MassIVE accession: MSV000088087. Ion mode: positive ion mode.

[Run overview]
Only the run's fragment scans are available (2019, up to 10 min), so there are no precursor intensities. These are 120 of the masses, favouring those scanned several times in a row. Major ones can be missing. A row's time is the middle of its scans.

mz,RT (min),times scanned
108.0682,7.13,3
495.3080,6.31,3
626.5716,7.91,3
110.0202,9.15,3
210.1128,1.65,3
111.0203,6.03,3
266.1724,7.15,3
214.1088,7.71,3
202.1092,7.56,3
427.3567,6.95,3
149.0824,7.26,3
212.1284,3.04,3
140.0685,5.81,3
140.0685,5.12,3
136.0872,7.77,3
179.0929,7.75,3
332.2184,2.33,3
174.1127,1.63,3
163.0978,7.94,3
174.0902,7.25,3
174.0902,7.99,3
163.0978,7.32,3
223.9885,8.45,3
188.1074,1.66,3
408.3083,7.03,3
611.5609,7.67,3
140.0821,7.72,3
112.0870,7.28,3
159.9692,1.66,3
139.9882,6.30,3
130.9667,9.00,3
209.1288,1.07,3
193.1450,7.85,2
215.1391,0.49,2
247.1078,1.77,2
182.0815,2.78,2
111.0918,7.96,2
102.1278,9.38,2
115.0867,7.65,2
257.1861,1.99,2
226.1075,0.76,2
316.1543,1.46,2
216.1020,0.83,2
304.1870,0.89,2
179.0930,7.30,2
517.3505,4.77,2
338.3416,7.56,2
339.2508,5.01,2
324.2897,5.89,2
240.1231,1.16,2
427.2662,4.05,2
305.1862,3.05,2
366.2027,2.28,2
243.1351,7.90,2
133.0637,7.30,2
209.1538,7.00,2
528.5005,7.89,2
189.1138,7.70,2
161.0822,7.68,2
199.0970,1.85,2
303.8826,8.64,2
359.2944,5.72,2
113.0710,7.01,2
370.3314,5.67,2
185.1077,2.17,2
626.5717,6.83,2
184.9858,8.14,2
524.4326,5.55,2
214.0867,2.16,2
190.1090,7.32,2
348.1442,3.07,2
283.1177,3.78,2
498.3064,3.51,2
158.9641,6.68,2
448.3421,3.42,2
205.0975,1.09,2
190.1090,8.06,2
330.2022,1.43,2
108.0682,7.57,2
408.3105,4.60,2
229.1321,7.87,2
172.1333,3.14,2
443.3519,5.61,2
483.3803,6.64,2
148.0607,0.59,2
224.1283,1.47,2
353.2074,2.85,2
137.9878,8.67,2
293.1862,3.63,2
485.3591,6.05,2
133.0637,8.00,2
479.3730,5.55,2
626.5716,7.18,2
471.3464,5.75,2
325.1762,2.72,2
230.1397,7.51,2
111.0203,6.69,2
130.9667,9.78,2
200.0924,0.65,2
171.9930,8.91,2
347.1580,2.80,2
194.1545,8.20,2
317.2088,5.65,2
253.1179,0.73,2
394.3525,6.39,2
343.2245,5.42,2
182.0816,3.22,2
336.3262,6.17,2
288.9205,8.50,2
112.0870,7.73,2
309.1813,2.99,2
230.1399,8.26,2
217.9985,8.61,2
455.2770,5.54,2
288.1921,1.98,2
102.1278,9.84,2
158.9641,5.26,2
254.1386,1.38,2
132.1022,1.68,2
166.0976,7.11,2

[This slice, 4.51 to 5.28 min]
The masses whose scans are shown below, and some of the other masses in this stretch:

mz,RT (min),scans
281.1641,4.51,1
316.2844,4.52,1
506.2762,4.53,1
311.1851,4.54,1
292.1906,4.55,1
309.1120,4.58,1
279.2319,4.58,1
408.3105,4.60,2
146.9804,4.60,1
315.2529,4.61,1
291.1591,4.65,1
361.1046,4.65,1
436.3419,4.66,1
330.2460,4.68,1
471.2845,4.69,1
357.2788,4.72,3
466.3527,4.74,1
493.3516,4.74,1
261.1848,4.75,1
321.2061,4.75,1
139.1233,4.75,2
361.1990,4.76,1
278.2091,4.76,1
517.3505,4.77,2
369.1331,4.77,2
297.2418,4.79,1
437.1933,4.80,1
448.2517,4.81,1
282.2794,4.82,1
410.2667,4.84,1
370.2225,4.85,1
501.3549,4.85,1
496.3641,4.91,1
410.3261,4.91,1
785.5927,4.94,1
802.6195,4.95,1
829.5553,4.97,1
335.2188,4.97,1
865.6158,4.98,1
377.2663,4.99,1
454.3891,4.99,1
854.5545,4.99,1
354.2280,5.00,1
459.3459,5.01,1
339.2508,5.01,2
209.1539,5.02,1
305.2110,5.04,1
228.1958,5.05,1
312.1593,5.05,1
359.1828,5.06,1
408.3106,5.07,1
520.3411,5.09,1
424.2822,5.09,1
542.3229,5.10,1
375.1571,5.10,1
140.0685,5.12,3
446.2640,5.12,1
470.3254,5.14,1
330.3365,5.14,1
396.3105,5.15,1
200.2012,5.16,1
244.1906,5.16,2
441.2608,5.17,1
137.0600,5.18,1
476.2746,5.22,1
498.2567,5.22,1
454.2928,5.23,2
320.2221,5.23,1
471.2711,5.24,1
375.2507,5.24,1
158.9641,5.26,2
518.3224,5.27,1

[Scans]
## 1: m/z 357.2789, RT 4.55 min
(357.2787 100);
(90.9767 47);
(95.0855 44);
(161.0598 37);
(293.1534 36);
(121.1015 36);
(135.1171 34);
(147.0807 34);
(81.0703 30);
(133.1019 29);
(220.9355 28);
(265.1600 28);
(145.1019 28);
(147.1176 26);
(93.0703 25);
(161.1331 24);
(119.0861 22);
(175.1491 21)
Fragment formulas: 161.0598 C10H9O2+, 95.0855 C7H11+. Ion formula C24H37O2+; adduct and structure open. Confidence 1.00. Likely class: Steroids and steroid derivatives.

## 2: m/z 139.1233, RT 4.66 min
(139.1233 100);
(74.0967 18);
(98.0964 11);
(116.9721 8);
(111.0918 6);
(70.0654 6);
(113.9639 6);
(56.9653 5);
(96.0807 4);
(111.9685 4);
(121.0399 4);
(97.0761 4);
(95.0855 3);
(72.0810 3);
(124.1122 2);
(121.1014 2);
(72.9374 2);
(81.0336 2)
Ion formula probably C8H15N2+. The call may need more than this one scan. Confidence 0.73.

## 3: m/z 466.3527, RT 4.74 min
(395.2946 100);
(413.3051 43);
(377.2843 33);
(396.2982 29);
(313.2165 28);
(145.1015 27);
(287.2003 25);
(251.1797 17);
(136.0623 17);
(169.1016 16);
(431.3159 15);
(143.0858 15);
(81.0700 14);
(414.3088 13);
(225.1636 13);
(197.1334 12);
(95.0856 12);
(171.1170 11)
Likely formula C27H44O5 ([M+NH4]+, ion C27H48NO5+). Confidence 0.96.
Structure candidates for C27H44O5 [M+NH4]+, most likely first: 3alpha,12alpha-Dihydroxy-7-oxo-5beta-cholestan-26-oic acid, CC(CCCC(C)C1CCC2C3C(=O)CC4CC(O)CCC4(C)C3CC(O)C12C)C(=O)O 0.15; CC1(C)CCC(C(C)(O)C2CCC3(O)C4=CCC5CC(O)C(O)CC5(C)C4CCC23C)O1 0.04; not listed 0.81

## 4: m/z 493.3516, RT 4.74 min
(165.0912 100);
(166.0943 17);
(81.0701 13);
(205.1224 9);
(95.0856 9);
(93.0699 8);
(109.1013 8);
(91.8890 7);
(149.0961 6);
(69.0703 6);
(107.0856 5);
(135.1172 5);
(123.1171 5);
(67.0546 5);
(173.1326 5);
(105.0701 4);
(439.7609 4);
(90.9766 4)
Formula candidates: C29H49O6+, score 0.46. Fragments with one fitting formula: 165.0912 C10H13O2+, 109.1013 C8H13+, 95.0856 C7H11+, 93.0699 C7H9+, 81.0701 C6H9+.

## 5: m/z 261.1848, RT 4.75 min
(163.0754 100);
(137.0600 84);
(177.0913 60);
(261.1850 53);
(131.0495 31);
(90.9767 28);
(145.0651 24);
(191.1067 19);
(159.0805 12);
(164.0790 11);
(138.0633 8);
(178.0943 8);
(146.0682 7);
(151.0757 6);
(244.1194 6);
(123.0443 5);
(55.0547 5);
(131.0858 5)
Tentatively Paradol, CCCCCCCC(=O)CCc1ccc(O)c(OC)c1 (C17H26O3, [M+H-H2O]+). Confidence 0.63.
Structure candidates for C17H26O3 [M+H-H2O]+, most likely first: Paradol, CCCCCCCC(=O)CCc1ccc(O)c(OC)c1 0.63; not listed 0.37

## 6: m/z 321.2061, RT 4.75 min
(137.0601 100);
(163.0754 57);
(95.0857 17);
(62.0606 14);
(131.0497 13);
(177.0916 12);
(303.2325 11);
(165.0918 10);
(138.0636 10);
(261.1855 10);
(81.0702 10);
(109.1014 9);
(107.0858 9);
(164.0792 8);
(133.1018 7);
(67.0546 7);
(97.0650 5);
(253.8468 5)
Fragment formulas: 177.0916 C11H13O2+, 165.0918 C10H13O2+, 163.0754 C10H11O2+, 137.0601 C8H9O2+, 131.0497 C9H7O+, 95.0857 C7H11+. Ion formula C19H29O4+; adduct and structure open. Confidence 0.99.
Structure candidates, most likely first: CCCCCC=CC(CCc1ccc(O)c(OC)c1)OC(C)=O as [M+H]+ (in silico) 0.11; CCCCCC(CC(O)CCc1ccc(O)c(OC)c1)OC(C)=O as [M+H-H2O]+ 0.05; 5-hydroxy-1-(4-hydroxy-3-methoxyphenyl)dodec-6-en-3-one, CCCCCC=CC(O)CC(=O)CCc1ccc(O)c(OC)c1 as [M+H]+ 0.04; not listed 0.80

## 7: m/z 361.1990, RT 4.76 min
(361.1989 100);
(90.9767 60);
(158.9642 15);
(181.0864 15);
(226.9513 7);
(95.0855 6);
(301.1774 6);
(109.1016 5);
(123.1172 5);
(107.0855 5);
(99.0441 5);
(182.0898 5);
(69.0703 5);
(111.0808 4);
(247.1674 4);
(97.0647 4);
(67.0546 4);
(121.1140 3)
Ion formula probably C19H30NaO5+. This ion alone may not settle the call.

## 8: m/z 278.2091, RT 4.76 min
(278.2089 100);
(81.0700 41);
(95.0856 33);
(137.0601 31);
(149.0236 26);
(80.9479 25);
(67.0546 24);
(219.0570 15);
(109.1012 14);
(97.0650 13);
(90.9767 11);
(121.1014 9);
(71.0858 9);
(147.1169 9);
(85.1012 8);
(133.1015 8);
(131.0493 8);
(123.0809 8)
Ion formula C15H29NNaO2+; adduct and structure open. This ion alone may not settle the call. Confidence 0.98.

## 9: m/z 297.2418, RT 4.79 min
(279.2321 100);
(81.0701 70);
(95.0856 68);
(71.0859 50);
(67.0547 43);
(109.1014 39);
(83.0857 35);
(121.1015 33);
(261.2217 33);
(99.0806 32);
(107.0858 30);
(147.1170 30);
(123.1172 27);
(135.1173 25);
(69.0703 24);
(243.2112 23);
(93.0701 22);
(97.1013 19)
Ion formula C18H33O3+; adduct and structure open. Confidence 1.00.

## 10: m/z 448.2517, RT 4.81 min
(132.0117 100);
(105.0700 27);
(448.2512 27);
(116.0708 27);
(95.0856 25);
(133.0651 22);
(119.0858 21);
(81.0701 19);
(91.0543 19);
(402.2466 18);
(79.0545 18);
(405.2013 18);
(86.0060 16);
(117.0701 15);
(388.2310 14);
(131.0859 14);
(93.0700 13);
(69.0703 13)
Assigned ions: 133.0651 C9H9O+, 132.0117 C4H6NO2S+, 119.0858 C9H11+, 116.0708 C5H10NO2+, 105.0700 C8H9+, 95.0856 C7H11+. Level 4: C25H37NO4S | [M+H]+.

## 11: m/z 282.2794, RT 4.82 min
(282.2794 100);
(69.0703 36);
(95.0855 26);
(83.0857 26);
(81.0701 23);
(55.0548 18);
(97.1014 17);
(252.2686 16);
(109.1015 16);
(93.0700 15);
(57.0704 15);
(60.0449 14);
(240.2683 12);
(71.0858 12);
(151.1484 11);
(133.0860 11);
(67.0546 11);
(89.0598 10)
Assigned ions: 95.0855 C7H11+, 83.0857 C6H11+, 81.0701 C6H9+, 69.0703 C5H9+. Ion formula C18H36NO+; adduct and structure open. Confidence 1.00.

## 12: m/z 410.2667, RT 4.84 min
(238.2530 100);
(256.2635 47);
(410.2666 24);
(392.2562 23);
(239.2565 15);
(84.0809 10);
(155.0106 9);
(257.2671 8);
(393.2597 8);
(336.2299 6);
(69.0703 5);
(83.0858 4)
Peaks explained: 256.2635 C16H34NO+, 238.2530 C16H32N+. [M+H]+ of LPE O-14:1, C19H40NO6P. Confidence 0.93.

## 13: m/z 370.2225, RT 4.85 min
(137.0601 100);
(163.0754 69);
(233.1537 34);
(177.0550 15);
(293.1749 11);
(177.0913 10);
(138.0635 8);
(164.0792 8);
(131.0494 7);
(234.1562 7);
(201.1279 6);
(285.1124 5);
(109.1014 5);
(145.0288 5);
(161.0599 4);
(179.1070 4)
Fragment formulas: 233.1537 C15H21O2+, 177.0550 C10H9O3+, 163.0754 C10H11O2+, 137.0601 C8H9O2+. Tentatively [4]-Gingerdiol 3,5-diacetate, CCCC(CC(CCc1ccc(O)c(OC)c1)OC(C)=O)OC(C)=O (C19H28O6, [M+NH4]+). Confidence 0.52. Likely class: Phenols.
Structure candidates for C19H28O6 [M+NH4]+, most likely first: [4]-Gingerdiol 3,5-diacetate, CCCC(CC(CCc1ccc(O)c(OC)c1)OC(C)=O)OC(C)=O 0.52; CCCC(CC(CCc1ccc(OC)c(O)c1)OC(C)=O)OC(C)=O 0.13; not listed 0.35

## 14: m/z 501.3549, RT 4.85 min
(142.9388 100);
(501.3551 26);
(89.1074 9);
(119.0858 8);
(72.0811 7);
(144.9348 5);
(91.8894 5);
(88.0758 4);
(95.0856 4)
Ion formula probably C29H50NaO5+. This ion alone may not settle the call. Much of the strong signal is not assigned to this ion.

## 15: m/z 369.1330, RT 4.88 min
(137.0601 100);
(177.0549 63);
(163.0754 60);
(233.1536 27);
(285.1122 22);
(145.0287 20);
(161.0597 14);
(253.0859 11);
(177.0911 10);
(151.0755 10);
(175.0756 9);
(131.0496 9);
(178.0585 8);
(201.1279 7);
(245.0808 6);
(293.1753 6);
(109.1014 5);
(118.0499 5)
Assigned ions: 285.1122 C17H17O4+, 177.0549 C10H9O3+, 163.0754 C10H11O2+, 137.0601 C8H9O2+. curcumin, COc1cc(C=CC(=O)CC(=O)C=Cc2ccc(O)c(OC)c2)ccc1O or a close isomer (C21H20O6, [M+H]+). Confidence 0.96.
Structure candidates for C21H20O6 [M+H]+, most likely first: curcumin, COc1cc(C=CC(=O)CC(=O)C=Cc2ccc(O)c(OC)c2)ccc1O 0.48; COc1ccc(C=CC(=O)CC(=O)C=Cc2cccc(O)c2OC)cc1O 0.26; 1,7-bis(2-hydroxy-3-methoxyphenyl)hepta-1,6-diene-3,5-dione, COc1cccc(C=CC(=O)CC(=O)C=Cc2cccc(OC)c2O)c1O 0.05; COc1ccc(C=CC(=O)CC(=O)C=Cc2ccc(O)c(OC)c2)cc1O 0.05; COc1cc(C=CC=C(O)C(=O)C=Cc2ccc(O)c(OC)c2)ccc1O 0.04; not listed 0.12

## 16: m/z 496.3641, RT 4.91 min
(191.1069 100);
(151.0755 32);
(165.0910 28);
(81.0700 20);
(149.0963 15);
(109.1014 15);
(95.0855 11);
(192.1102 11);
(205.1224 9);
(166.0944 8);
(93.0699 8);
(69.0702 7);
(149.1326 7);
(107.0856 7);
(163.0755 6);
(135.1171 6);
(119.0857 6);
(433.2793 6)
Fragment formulas: 191.1069 C12H15O2+, 165.0910 C10H13O2+, 151.0755 C9H11O2+. Likely formula C28H46O6 ([M+NH4]+, ion C28H50NO6+). Confidence 0.96.

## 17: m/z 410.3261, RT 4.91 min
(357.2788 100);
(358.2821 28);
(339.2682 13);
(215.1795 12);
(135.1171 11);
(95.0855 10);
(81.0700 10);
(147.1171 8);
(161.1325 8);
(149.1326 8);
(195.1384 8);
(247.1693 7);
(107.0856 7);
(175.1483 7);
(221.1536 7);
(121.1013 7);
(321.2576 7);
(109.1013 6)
Level 2: Deoxycholic acid | C24H40O4 | [M+NH4]+ | CC(CCC(=O)O)C1CCC2C3CCC4CC(O)CCC4(C)C3CC(O)C12C Ambiguous: ChenoDeoxyCholic acid (CC(CCC(=O)O)C1CCC2C3C(O)CC4CC(O)CCC4(C)C3CCC12C) fits too.

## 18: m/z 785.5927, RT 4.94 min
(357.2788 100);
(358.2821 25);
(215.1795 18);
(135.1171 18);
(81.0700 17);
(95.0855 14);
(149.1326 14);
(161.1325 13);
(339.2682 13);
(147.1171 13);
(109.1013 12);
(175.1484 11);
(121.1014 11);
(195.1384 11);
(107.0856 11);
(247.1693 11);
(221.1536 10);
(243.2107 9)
Appears at about the same time as scan 17, and together they fit one molecule, C24H40O4, as [M+NH4]+ there and [2M+H]+ here. That would make the ion C48H81O8+.

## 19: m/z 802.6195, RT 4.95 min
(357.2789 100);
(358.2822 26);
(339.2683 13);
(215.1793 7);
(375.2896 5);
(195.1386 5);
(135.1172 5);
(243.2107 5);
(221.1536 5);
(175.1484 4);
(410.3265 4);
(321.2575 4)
Appears at about the same time as scan 17, and the two masses fit one molecule, C24H40O4, as [M+NH4]+ there and [2M+NH4]+ here. The ion is then C48H84NO8+.

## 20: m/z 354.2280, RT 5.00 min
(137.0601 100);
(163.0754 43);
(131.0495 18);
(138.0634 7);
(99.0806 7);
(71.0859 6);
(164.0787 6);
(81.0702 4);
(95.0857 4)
Peaks explained: 163.0754 C10H11O2+, 137.0601 C8H9O2+, 131.0495 C9H7O+. Ion formula probably C19H32NO5+. Confidence 0.80.

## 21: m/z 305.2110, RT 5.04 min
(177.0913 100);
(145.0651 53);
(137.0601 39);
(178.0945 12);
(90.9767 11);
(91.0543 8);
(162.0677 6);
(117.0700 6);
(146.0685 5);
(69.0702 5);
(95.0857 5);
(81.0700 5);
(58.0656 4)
Ion formula C19H29O3+; adduct and structure open. Confidence 1.00.

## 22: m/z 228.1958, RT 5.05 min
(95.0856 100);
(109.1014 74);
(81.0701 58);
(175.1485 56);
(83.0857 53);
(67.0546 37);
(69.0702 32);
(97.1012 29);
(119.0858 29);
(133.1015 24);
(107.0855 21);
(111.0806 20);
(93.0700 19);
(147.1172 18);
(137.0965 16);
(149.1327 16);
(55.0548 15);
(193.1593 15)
Assigned ions: 109.1014 C8H13+, 95.0856 C7H11+. Ion formula C13H26NO2+; adduct and structure open. Confidence 1.00. Likely class: Fatty Acyls.

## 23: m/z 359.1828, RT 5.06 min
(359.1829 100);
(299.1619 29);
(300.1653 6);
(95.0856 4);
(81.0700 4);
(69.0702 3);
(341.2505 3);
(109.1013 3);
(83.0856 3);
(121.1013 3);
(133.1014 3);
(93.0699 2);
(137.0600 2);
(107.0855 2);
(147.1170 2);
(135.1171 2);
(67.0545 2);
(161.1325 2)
Likely formula C19H28O5 ([M+Na]+, ion C19H28NaO5+). Confidence 0.97.

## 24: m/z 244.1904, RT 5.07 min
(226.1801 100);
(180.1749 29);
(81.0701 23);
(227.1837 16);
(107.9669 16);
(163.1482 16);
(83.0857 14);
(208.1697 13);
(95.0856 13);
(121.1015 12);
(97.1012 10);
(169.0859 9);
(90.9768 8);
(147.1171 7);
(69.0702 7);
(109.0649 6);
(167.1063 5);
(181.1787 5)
Assigned ions: 226.1801 C13H24NO2+, 180.1749 C12H22N+, 163.1482 C12H19+, 81.0701 C6H9+. Likely formula C13H25NO3 ([M+H]+, ion C13H26NO3+). Confidence 0.82.

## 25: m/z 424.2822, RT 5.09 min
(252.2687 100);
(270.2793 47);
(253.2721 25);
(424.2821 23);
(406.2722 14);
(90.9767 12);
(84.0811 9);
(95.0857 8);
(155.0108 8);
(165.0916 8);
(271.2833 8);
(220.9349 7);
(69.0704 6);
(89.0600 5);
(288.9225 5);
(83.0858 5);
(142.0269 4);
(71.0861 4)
Assigned ions: 270.2793 C17H36NO+, 252.2687 C17H34N+. Likely formula C20H42NO6P ([M+H]+, ion C20H43NO6P+). Confidence 0.87.

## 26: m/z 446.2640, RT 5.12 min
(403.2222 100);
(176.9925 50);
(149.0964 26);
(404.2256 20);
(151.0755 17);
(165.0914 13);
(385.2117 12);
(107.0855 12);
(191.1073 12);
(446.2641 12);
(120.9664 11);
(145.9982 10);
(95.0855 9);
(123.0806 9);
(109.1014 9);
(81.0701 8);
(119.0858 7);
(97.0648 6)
Appears at about the same time as scan 25, and together they fit one molecule, C20H42NO6P, as [M+H]+ there and [M+Na]+ here. Assigned product ions: 403.2222 C18H37NaO6P+, 176.9925 C3H7NaO5P+. A weak lead: LPE O-15:1, C20H42NO6P, [M+Na]+. Confidence 0.51.

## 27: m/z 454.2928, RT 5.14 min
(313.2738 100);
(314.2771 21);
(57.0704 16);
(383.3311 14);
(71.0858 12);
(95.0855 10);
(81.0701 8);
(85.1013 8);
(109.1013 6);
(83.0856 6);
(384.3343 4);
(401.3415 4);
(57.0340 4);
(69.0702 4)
lysophosphatidylethanolamine; LPE 16:0; C21H44NO7P; [M+H]+.

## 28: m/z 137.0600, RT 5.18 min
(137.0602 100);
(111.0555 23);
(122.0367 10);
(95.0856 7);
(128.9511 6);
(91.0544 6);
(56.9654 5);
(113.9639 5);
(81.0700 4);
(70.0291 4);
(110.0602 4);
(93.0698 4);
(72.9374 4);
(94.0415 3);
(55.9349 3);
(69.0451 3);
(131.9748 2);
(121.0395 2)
Ion formula probably C8H9O2+. The call may need more than this one scan.

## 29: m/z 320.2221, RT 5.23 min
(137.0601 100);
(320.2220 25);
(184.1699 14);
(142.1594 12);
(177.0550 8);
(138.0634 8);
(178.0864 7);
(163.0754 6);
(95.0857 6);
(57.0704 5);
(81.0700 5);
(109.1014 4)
Ion formula C19H30NO3+; adduct and structure open. Confidence 1.00. Likely class: Phenols.

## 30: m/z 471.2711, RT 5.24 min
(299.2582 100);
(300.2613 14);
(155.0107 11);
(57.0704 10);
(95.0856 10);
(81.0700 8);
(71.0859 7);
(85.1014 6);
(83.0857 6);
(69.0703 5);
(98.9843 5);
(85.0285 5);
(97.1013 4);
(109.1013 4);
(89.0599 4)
Fragment formulas: 299.2582 C18H35O3+, 155.0107 C3H8O5P+, 95.0856 C7H11+, 81.0700 C6H9+, 71.0859 C5H11+, 57.0704 C4H9+. [M+H]+ of LPG 15:0, C21H43O9P. Confidence 0.91.

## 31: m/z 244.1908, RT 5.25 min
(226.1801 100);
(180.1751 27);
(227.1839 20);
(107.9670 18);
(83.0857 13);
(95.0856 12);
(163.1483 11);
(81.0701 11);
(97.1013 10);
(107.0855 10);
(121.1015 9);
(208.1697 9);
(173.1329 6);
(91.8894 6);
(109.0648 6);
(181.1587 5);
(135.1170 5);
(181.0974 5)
Likely formula C13H25NO3 ([M+H]+, ion C13H26NO3+). Confidence 0.94. Likely class: Fatty Acyls.
Structure candidates for C13H25NO3 [M+H]+, most likely first: 13-amino-13-oxotridecanoic acid, NC(=O)CCCCCCCCCCCC(=O)O (in silico) 0.13; N-Undecanoylglycine, CCCCCCCCCCC(=O)NCC(=O)O 0.05; not listed 0.82

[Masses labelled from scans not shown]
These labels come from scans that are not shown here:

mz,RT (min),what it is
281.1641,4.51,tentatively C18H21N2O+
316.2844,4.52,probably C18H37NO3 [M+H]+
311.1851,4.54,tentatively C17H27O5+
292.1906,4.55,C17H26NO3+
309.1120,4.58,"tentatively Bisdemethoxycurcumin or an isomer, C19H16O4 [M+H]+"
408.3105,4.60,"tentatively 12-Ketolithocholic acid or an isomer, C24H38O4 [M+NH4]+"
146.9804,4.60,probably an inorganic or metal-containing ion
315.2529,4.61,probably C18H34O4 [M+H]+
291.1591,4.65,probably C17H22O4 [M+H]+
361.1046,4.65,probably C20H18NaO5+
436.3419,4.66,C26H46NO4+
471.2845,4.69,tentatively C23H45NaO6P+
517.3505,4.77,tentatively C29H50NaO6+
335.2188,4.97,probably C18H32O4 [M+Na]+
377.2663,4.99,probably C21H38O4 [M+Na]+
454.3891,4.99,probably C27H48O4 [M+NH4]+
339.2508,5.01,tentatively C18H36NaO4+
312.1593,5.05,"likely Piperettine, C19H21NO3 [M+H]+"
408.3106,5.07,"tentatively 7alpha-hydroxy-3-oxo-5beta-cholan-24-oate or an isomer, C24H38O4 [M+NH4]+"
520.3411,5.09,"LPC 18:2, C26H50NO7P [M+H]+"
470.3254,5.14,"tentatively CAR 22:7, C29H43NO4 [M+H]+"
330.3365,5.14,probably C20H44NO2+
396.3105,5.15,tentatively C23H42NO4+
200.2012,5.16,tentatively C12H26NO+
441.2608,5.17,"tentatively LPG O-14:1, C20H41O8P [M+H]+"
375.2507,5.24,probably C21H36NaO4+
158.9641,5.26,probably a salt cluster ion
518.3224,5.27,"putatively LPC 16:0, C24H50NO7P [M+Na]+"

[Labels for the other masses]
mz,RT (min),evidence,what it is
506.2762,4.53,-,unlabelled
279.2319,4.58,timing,probably [M+H-2H2O]+ of the molecule that gives 315.2529 (C18H34O4)
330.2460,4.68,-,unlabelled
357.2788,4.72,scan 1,C24H37O2+
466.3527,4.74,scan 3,probably C27H44O5 [M+NH4]+
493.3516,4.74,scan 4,unlabelled
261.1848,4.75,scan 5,"tentatively Paradol, C17H26O3 [M+H-H2O]+"
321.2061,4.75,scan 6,C19H29O4+
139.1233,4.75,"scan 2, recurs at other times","tentatively C8H15N2+ (perhaps background, or a peak's tail)"
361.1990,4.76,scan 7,tentatively C19H30NaO5+
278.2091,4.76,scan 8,probably C15H29NNaO2+
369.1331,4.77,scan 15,"curcumin or an isomer, C21H20O6 [M+H]+"
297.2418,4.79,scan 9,C18H33O3+
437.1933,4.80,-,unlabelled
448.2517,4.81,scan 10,probably C25H37NO4S [M+H]+
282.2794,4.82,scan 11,C18H36NO+
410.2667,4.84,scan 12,"LPE O-14:1, C19H40NO6P [M+H]+"
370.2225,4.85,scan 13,"tentatively [4]-Gingerdiol 3,5-diacetate, C19H28O6 [M+NH4]+"
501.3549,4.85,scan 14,tentatively C29H50NaO5+ (the spectrum may be mixed)
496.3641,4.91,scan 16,probably C28H46O6 [M+NH4]+
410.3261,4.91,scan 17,"putatively Deoxycholic acid or an isomer, C24H40O4 [M+NH4]+"
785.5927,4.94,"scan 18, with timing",probably [2M+H]+ of the molecule that gives 410.3261 (putatively Deoxycholic acid or an isomer)
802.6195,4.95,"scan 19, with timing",probably [2M+NH4]+ of the molecule that gives 410.3261 (putatively Deoxycholic acid or an isomer)
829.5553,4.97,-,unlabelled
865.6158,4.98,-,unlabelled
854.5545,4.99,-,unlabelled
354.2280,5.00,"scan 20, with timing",probably [M+NH4]+ of the molecule that gives 359.1828 (C19H28O5)
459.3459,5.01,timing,probably [M+Na]+ of the molecule that gives 454.3891 (C27H48O4)
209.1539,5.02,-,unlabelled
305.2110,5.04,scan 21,C19H29O3+
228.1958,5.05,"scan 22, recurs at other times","C13H26NO2+ (perhaps background, or a peak's tail)"
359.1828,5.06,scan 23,probably C19H28O5 [M+Na]+
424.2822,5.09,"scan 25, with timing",probably [M+H]+ of the molecule that gives 446.2640 (tentatively LPE O-15:1)
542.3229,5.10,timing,probably [M+Na]+ of the molecule that gives 520.3411 (LPC 18:2)
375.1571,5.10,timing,probably [M+K]+ of the molecule that gives 359.1828 (C19H28O5)
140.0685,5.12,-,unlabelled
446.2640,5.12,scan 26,"tentatively LPE O-15:1, C20H42NO6P [M+Na]+"
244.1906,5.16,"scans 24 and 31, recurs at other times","probably C13H25NO3 [M+H]+ (perhaps background, or a peak's tail)"
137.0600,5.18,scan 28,tentatively C8H9O2+
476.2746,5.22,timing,probably [M+Na]+ of the molecule that gives 454.2928 (LPE 16:0)
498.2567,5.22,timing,probably [M+2Na-H]+ of the molecule that gives 454.2928 (LPE 16:0)
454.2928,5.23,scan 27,"LPE 16:0, C21H44NO7P [M+H]+"
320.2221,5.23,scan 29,C19H30NO3+
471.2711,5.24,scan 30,"LPG 15:0, C21H43O9P [M+H]+"

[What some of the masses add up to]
- At 4.61 min, 2 masses probably come from one molecule, C18H34O4: 315.2529 [M+H]+ and 279.2319 [M+H-2H2O]+.
- At 4.91 min, 3 masses probably come from one molecule, putatively Deoxycholic acid or an isomer (C24H40O4): 410.3261 [M+NH4]+, 785.5927 [2M+H]+ and 802.6195 [2M+NH4]+.
- At 4.99 min, 2 masses probably come from one molecule, C27H48O4: 454.3891 [M+NH4]+ and 459.3459 [M+Na]+.
- At 5.06 min, 3 masses probably come from one molecule, C19H28O5: 359.1828 [M+Na]+, 354.2280 [M+NH4]+ and 375.1571 [M+K]+.
- At 5.09 min, 2 masses probably come from one molecule, LPC 18:2 (C26H50NO7P): 520.3411 [M+H]+ and 542.3229 [M+Na]+.
- At 5.12 min, 2 masses probably come from one molecule, tentatively LPE O-15:1 (C20H42NO6P): 446.2640 [M+Na]+ and 424.2822 [M+H]+.
- At 5.23 min, 3 masses probably come from one molecule, LPE 16:0 (C21H44NO7P): 454.2928 [M+H]+, 476.2746 [M+Na]+ and 498.2567 [M+2Na-H]+.